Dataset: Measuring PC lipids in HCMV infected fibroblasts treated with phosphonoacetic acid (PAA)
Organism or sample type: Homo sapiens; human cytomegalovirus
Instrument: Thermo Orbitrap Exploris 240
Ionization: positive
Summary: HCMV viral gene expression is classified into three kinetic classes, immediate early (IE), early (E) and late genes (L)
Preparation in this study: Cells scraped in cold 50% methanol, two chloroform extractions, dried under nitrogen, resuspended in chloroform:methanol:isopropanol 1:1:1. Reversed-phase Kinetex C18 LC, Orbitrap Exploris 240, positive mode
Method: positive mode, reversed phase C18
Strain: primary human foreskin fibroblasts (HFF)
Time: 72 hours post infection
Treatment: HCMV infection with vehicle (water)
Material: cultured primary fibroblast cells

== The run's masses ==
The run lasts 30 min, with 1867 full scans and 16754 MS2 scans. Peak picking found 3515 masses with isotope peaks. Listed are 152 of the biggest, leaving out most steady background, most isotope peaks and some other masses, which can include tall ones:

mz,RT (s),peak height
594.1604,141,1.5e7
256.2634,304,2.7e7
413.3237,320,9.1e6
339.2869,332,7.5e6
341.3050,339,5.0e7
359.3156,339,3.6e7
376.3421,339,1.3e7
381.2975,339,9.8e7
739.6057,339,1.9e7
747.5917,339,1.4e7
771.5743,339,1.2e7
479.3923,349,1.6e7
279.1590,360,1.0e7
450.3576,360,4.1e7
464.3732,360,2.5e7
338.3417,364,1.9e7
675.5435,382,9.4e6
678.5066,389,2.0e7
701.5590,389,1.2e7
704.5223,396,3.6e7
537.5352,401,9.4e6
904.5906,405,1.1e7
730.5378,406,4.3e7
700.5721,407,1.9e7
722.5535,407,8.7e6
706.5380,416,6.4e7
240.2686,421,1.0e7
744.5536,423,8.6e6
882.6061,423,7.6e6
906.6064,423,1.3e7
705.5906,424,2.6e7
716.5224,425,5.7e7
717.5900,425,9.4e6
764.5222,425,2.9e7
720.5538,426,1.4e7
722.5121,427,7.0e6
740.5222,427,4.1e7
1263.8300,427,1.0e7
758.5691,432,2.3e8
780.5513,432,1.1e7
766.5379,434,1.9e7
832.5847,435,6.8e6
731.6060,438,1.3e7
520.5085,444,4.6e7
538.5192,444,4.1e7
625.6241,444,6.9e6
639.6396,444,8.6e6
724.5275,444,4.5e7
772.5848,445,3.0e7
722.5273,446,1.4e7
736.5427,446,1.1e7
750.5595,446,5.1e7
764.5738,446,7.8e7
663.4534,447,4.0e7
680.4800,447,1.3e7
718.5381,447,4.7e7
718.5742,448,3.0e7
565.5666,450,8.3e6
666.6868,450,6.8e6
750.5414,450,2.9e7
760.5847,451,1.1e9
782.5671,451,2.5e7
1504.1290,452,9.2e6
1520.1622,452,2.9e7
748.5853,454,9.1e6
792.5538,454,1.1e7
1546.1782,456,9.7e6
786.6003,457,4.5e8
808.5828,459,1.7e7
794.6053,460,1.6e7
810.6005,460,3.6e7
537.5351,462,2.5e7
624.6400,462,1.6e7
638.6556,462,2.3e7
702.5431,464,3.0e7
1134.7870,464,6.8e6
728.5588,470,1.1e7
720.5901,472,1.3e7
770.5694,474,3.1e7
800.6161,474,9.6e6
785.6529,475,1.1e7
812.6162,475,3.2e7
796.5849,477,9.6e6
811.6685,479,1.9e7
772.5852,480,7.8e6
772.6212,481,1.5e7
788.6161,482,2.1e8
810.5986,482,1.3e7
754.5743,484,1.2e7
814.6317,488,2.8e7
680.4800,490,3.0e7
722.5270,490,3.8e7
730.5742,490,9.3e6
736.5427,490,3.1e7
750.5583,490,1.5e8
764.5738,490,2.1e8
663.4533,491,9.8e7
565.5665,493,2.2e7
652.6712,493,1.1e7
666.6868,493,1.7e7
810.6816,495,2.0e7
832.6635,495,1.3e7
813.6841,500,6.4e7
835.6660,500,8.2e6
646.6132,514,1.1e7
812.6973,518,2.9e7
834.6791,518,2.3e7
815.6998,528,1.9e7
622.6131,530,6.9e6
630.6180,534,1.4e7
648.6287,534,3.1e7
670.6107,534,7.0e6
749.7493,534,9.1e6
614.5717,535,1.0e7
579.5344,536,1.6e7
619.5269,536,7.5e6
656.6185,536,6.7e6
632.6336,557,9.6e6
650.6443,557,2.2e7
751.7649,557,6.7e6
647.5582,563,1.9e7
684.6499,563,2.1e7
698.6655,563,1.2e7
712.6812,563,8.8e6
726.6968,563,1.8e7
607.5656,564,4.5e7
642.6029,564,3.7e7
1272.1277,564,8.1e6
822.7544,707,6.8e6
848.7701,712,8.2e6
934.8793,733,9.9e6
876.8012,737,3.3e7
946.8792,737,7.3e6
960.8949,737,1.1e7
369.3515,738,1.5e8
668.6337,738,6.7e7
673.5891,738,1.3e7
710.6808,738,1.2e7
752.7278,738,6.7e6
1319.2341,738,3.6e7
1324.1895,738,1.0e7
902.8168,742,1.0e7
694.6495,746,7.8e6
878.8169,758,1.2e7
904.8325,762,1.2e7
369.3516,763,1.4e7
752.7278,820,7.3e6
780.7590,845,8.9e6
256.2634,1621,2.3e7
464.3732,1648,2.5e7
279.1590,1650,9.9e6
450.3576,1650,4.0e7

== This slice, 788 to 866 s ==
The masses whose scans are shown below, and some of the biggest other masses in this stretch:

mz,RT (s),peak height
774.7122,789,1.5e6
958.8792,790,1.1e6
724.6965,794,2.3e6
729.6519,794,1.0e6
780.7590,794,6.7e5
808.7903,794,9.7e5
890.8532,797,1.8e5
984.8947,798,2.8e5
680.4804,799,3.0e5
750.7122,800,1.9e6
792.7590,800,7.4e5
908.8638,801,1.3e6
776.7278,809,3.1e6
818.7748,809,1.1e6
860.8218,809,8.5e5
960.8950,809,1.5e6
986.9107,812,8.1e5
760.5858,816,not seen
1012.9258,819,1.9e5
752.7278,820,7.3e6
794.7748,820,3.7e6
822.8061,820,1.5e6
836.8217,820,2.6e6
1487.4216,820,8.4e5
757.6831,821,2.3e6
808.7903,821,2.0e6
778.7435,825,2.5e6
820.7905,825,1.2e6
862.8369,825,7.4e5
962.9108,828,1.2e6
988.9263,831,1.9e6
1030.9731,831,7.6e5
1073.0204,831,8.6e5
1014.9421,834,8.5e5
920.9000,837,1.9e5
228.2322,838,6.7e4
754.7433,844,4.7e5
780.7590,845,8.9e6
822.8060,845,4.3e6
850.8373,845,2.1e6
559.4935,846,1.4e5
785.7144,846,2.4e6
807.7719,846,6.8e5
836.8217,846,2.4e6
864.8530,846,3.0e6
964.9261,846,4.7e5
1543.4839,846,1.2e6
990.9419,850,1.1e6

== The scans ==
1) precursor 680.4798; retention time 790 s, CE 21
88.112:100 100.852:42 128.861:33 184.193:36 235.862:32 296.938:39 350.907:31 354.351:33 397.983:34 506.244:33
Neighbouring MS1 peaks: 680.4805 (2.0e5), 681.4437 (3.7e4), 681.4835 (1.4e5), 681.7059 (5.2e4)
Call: Best ion formula, uncertain: C42H67NO4P+. Another ion of the same compound would help confirm this. Some main peaks are unassigned, so the spectrum may be mixed.

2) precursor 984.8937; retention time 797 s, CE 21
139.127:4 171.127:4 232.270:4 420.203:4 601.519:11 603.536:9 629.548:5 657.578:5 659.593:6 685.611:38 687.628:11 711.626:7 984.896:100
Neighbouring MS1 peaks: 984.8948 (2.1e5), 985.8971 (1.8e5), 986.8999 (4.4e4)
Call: [M+NH4]+ of TG 60:4, C63H114O6 (rule-based lipid annotation).
Peaks:
984.896 = C63H118NO6+ (precursor)
687.628 = C45H83O4+
603.536 = C39H71O4+
601.519 = C39H69O4+

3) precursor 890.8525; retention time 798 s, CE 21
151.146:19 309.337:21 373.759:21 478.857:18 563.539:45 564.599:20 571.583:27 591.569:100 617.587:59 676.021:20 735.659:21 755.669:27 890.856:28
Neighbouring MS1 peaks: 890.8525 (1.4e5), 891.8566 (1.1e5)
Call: Best ion formula, uncertain: C57H112NO5+.
Peaks:
890.856 = C57H112NO5+ (precursor)
617.587 = C41H77O3+
591.569 = C39H75O3+
563.539 = C37H71O3+

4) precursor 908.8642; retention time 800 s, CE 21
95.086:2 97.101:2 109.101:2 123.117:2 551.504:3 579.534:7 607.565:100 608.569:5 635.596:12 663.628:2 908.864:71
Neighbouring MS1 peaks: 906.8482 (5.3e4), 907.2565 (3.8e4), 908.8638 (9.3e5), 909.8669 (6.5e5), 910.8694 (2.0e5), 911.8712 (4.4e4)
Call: [M+NH4]+ of TG 54:0, C57H110O6 (rule-based lipid annotation).
Peaks:
908.864 = C57H114NO6+ (precursor)
635.596 = C41H79O4+
607.565 = C39H75O4+
579.534 = C37H71O4+

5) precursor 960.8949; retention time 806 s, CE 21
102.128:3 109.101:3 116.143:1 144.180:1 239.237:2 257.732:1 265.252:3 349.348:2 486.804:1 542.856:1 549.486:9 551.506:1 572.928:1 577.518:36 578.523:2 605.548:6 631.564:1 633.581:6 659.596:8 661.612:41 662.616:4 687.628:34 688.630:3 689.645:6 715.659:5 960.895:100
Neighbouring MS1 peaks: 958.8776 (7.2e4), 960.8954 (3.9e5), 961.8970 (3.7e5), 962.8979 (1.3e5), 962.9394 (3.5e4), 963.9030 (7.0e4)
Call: Lipid: TG 58:2 (C61H114O6, [M+NH4]+).
Peaks:
960.895 = C61H118NO6+ (precursor)
715.659 = C47H87O4+
689.645 = C45H85O4+
687.628 = C45H83O4+
661.612 = C43H81O4+
659.596 = C43H79O4+
633.581 = C41H77O4+
577.518 = C37H69O4+
549.486 = C35H65O4+
265.252 = C18H33O+
239.237 = C16H31O+
109.101 = C8H13+
102.128 = C6H16N+

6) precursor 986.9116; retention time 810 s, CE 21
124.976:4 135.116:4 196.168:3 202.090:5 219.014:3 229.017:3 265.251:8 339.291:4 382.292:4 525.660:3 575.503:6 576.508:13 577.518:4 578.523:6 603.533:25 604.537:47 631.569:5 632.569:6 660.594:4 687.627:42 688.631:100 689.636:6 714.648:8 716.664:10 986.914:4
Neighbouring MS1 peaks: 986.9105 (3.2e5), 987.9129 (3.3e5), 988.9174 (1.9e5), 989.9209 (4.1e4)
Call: Level 3: TG 60:3 | C63H116O6 | [M+NH4]+.
Peaks:
986.914 = C63H120NO6+ (precursor)
687.627 = C45H83O4+
603.533 = C39H71O4+
575.503 = C37H67O4+
135.116 = C10H15+

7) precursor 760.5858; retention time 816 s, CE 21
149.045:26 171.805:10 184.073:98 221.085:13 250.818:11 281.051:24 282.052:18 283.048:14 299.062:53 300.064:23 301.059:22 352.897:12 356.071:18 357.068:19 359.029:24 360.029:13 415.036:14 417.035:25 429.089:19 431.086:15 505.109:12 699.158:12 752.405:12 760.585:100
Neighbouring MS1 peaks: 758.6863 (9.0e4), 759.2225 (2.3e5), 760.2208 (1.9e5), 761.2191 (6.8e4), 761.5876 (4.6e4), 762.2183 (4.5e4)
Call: Fragments are those of a phosphatidylcholine. Mass fits PC 34:1, C42H82NO8P, as [M+H]+.
Peaks:
760.585 = C42H83NO8P+ (precursor)
184.073 = C5H15NO4P+
149.045 = C5H9O5+

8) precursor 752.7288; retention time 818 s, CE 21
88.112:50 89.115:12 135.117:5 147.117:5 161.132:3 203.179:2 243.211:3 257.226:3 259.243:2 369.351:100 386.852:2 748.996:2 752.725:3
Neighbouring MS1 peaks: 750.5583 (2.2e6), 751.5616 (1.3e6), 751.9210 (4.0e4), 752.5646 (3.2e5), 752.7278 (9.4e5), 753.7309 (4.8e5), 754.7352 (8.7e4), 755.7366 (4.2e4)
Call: The ion is C51H94NO2+. Estimated probability 1.00. Class: Steroids and steroid derivatives.
Peaks:
752.725 = C51H94NO2+ (precursor)
369.351 = C27H45+
147.117 = C11H15+
135.117 = C10H15+

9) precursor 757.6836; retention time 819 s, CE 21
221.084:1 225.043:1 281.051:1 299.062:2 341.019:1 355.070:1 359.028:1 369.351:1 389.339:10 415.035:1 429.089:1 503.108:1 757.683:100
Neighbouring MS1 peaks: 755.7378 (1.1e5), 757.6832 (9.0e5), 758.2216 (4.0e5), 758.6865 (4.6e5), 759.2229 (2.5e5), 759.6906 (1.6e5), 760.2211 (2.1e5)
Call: A weak lead: CE 24:1, C51H90O2, [M+Na]+. Another ion of the same compound would help confirm this. Estimated probability 0.52.
Peaks:
757.683 = C51H90NaO2+ (precursor)
389.339 = C24H46NaO2+
369.351 = C27H45+

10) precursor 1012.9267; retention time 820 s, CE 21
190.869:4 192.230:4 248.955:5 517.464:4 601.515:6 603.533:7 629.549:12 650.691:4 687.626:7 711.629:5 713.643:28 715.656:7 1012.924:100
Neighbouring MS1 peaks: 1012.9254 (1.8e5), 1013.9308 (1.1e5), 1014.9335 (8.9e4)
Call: [M+NH4]+ of TG 62:4, C65H118O6 (rule-based lipid annotation).
Peaks:
1012.924 = C65H122NO6+ (precursor)
713.643 = C47H85O4+
711.629 = C47H83O4+
629.549 = C41H73O4+
517.464 = C37H59N+•

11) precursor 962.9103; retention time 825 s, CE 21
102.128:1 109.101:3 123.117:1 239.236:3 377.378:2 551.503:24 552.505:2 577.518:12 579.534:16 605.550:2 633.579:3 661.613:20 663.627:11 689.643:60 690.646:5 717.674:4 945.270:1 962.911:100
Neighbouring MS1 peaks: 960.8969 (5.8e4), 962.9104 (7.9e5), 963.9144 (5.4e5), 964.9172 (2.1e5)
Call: Level 3: TG 58:1 | C61H116O6 | [M+NH4]+.
Peaks:
962.911 = C61H120NO6+ (precursor)
717.674 = C47H89O4+
689.643 = C45H85O4+
663.627 = C43H83O4+
661.613 = C43H81O4+
579.534 = C37H71O4+
577.518 = C37H69O4+
551.503 = C35H67O4+
239.236 = C16H31O+
109.101 = C8H13+

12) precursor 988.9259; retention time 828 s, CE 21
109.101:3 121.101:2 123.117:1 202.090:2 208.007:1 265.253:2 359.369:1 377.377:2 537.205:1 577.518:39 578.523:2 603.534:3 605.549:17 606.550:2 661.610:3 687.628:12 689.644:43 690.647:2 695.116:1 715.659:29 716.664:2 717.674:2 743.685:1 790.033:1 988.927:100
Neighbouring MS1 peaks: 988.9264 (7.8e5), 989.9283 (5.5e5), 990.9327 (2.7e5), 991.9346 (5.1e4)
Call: Level 3: TG 60:2 | C63H118O6 | [M+NH4]+.
Peaks:
988.927 = C63H122NO6+ (precursor)
715.659 = C47H87O4+
689.644 = C45H85O4+
687.628 = C45H83O4+
605.549 = C39H73O4+
603.534 = C39H71O4+
577.518 = C37H69O4+
377.377 = C26H49O+
265.253 = C18H33O+
109.101 = C8H13+

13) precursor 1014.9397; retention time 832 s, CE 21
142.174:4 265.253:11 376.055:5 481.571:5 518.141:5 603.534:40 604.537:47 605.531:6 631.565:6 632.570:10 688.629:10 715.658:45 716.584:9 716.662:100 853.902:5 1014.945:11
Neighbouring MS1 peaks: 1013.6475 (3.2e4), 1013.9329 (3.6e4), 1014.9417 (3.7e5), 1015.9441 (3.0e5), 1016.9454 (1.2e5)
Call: [M+NH4]+ of TG 62:3, C65H120O6 (rule-based lipid annotation).
Peaks:
1014.945 = C65H124NO6+ (precursor)
715.658 = C47H87O4+
631.565 = C41H75O4+
603.534 = C39H71O4+
265.253 = C18H33O+

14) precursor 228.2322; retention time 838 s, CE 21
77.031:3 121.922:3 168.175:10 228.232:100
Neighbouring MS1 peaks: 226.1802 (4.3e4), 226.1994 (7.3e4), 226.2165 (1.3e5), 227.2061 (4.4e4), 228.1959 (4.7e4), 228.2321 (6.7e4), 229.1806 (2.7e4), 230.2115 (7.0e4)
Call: The ion is C14H30NO+. Estimated probability 0.90.
Peaks:
228.232 = C14H30NO+ (precursor)
168.175 = C11H22N+

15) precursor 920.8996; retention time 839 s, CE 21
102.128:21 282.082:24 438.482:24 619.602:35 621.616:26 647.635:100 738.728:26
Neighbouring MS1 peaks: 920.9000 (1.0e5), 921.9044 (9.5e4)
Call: The ion is C59H118NO5+. Estimated probability 0.95. Class: Glycerolipids.
Peaks:
647.635 = C43H83O3+
621.616 = C41H81O3+
619.602 = C41H79O3+

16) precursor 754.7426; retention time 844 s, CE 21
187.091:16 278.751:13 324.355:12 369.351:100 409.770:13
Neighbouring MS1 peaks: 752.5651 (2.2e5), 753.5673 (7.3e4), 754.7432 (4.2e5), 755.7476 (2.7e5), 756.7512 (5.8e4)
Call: Lipid: CE 24:0 (C51H92O2, [M+NH4]+).
Peaks:
369.351 = C27H45+

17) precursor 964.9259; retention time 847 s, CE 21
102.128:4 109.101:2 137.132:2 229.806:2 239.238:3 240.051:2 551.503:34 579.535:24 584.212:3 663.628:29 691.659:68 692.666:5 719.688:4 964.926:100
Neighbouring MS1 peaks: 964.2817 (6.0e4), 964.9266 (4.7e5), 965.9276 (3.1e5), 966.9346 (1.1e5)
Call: triacylglycerol; TG 58:0; C61H118O6; [M+NH4]+.
Peaks:
964.926 = C61H122NO6+ (precursor)
691.659 = C45H87O4+
663.628 = C43H83O4+
579.535 = C37H71O4+
551.503 = C35H67O4+
239.238 = C16H31O+
102.128 = C6H16N+

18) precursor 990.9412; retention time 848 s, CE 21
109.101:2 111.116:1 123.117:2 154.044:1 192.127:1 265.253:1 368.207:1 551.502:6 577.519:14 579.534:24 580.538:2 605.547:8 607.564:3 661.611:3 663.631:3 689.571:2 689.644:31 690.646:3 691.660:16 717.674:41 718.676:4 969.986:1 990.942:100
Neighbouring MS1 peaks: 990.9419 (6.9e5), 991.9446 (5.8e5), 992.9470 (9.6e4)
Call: triacylglycerol; TG 60:1; C63H120O6; [M+NH4]+. Sum composition; the individual chains are not resolved.
Peaks:
990.942 = C63H124NO6+ (precursor)
717.674 = C47H89O4+
691.660 = C45H87O4+
689.644 = C45H85O4+
661.611 = C43H81O4+
607.564 = C39H75O4+
579.534 = C37H71O4+
577.519 = C37H69O4+
551.502 = C35H67O4+
123.117 = C9H15+
109.101 = C8H13+

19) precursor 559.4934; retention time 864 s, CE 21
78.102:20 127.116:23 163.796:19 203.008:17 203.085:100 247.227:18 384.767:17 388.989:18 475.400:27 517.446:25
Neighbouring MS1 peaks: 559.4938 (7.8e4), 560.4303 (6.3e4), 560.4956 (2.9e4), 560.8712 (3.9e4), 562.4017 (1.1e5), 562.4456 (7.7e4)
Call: Losses from the precursor: C3H6 to 517.446. Candidate ion formulas, none certain: C33H67O6+ 0.84. The first would be C33H66O6 as [M+H]+. Assuming C33H67O6+: peaks explained: 517.446 C30H61O6+, 475.400 C27H55O6+, 247.227 C14H31O3+.

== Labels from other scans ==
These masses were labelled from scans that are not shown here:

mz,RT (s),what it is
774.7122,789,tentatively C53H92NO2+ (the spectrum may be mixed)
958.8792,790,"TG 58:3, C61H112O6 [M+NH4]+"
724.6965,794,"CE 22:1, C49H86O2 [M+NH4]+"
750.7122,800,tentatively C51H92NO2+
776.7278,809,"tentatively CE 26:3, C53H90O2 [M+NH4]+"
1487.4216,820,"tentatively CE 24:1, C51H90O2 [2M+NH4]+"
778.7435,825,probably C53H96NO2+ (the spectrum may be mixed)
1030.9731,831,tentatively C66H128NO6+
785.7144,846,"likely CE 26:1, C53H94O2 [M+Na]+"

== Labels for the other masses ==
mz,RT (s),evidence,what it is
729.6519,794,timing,probably [M+Na]+ of the molecule that gives 724.6965 (CE 22:1)
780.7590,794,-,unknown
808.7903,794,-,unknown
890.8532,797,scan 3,tentatively C57H112NO5+
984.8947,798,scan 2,"TG 60:4, C63H114O6 [M+NH4]+"
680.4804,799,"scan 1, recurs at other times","tentatively C42H67NO4P+ (the spectrum may be mixed) (perhaps background, or a peak's tail)"
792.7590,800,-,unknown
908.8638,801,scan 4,"TG 54:0, C57H110O6 [M+NH4]+"
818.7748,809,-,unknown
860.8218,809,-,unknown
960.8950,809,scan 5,"TG 58:2, C61H114O6 [M+NH4]+"
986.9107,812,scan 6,"TG 60:3, C63H116O6 [M+NH4]+"
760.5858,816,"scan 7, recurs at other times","PC 34:1, C42H82NO8P [M+H]+ (not in the survey scan, so doubtful) (perhaps background, or a peak's tail)"
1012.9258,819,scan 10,"TG 62:4, C65H118O6 [M+NH4]+"
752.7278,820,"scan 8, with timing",probably [M+NH4]+ of the molecule that gives 757.6831 (tentatively CE 24:1)
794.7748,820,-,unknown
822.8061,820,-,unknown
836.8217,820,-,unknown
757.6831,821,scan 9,"tentatively CE 24:1, C51H90O2 [M+Na]+"
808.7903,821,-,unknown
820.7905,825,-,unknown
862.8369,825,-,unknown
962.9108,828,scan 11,"TG 58:1, C61H116O6 [M+NH4]+"
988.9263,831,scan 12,"TG 60:2, C63H118O6 [M+NH4]+"
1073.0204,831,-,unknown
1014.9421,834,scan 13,"TG 62:3, C65H120O6 [M+NH4]+"
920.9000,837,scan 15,C59H118NO5+
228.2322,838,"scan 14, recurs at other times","C14H30NO+ (perhaps background, or a peak's tail)"
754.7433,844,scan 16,"CE 24:0, C51H92O2 [M+NH4]+"
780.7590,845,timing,probably [M+NH4]+ of the molecule that gives 785.7144 (likely CE 26:1)
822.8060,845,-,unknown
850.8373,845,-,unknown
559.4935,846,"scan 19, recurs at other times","unknown (perhaps background, or a peak's tail)"
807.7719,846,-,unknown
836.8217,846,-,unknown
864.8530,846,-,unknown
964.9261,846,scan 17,"TG 58:0, C61H118O6 [M+NH4]+"
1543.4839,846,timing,probably [2M+NH4]+ of the molecule that gives 785.7144 (likely CE 26:1)
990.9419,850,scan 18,"TG 60:1, C63H120O6 [M+NH4]+"

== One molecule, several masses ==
- At 794 s, 2 masses probably come from one molecule, CE 22:1 (C49H86O2): 724.6965 [M+NH4]+ and 729.6519 [M+Na]+.
- At 821 s, 2 masses probably come from one molecule, tentatively CE 24:1 (C51H90O2): 757.6831 [M+Na]+ and 752.7278 [M+NH4]+.
- At 846 s, 3 masses probably come from one molecule, likely CE 26:1 (C53H94O2): 785.7144 [M+Na]+, 780.7590 [M+NH4]+ and 1543.4839 [2M+NH4]+.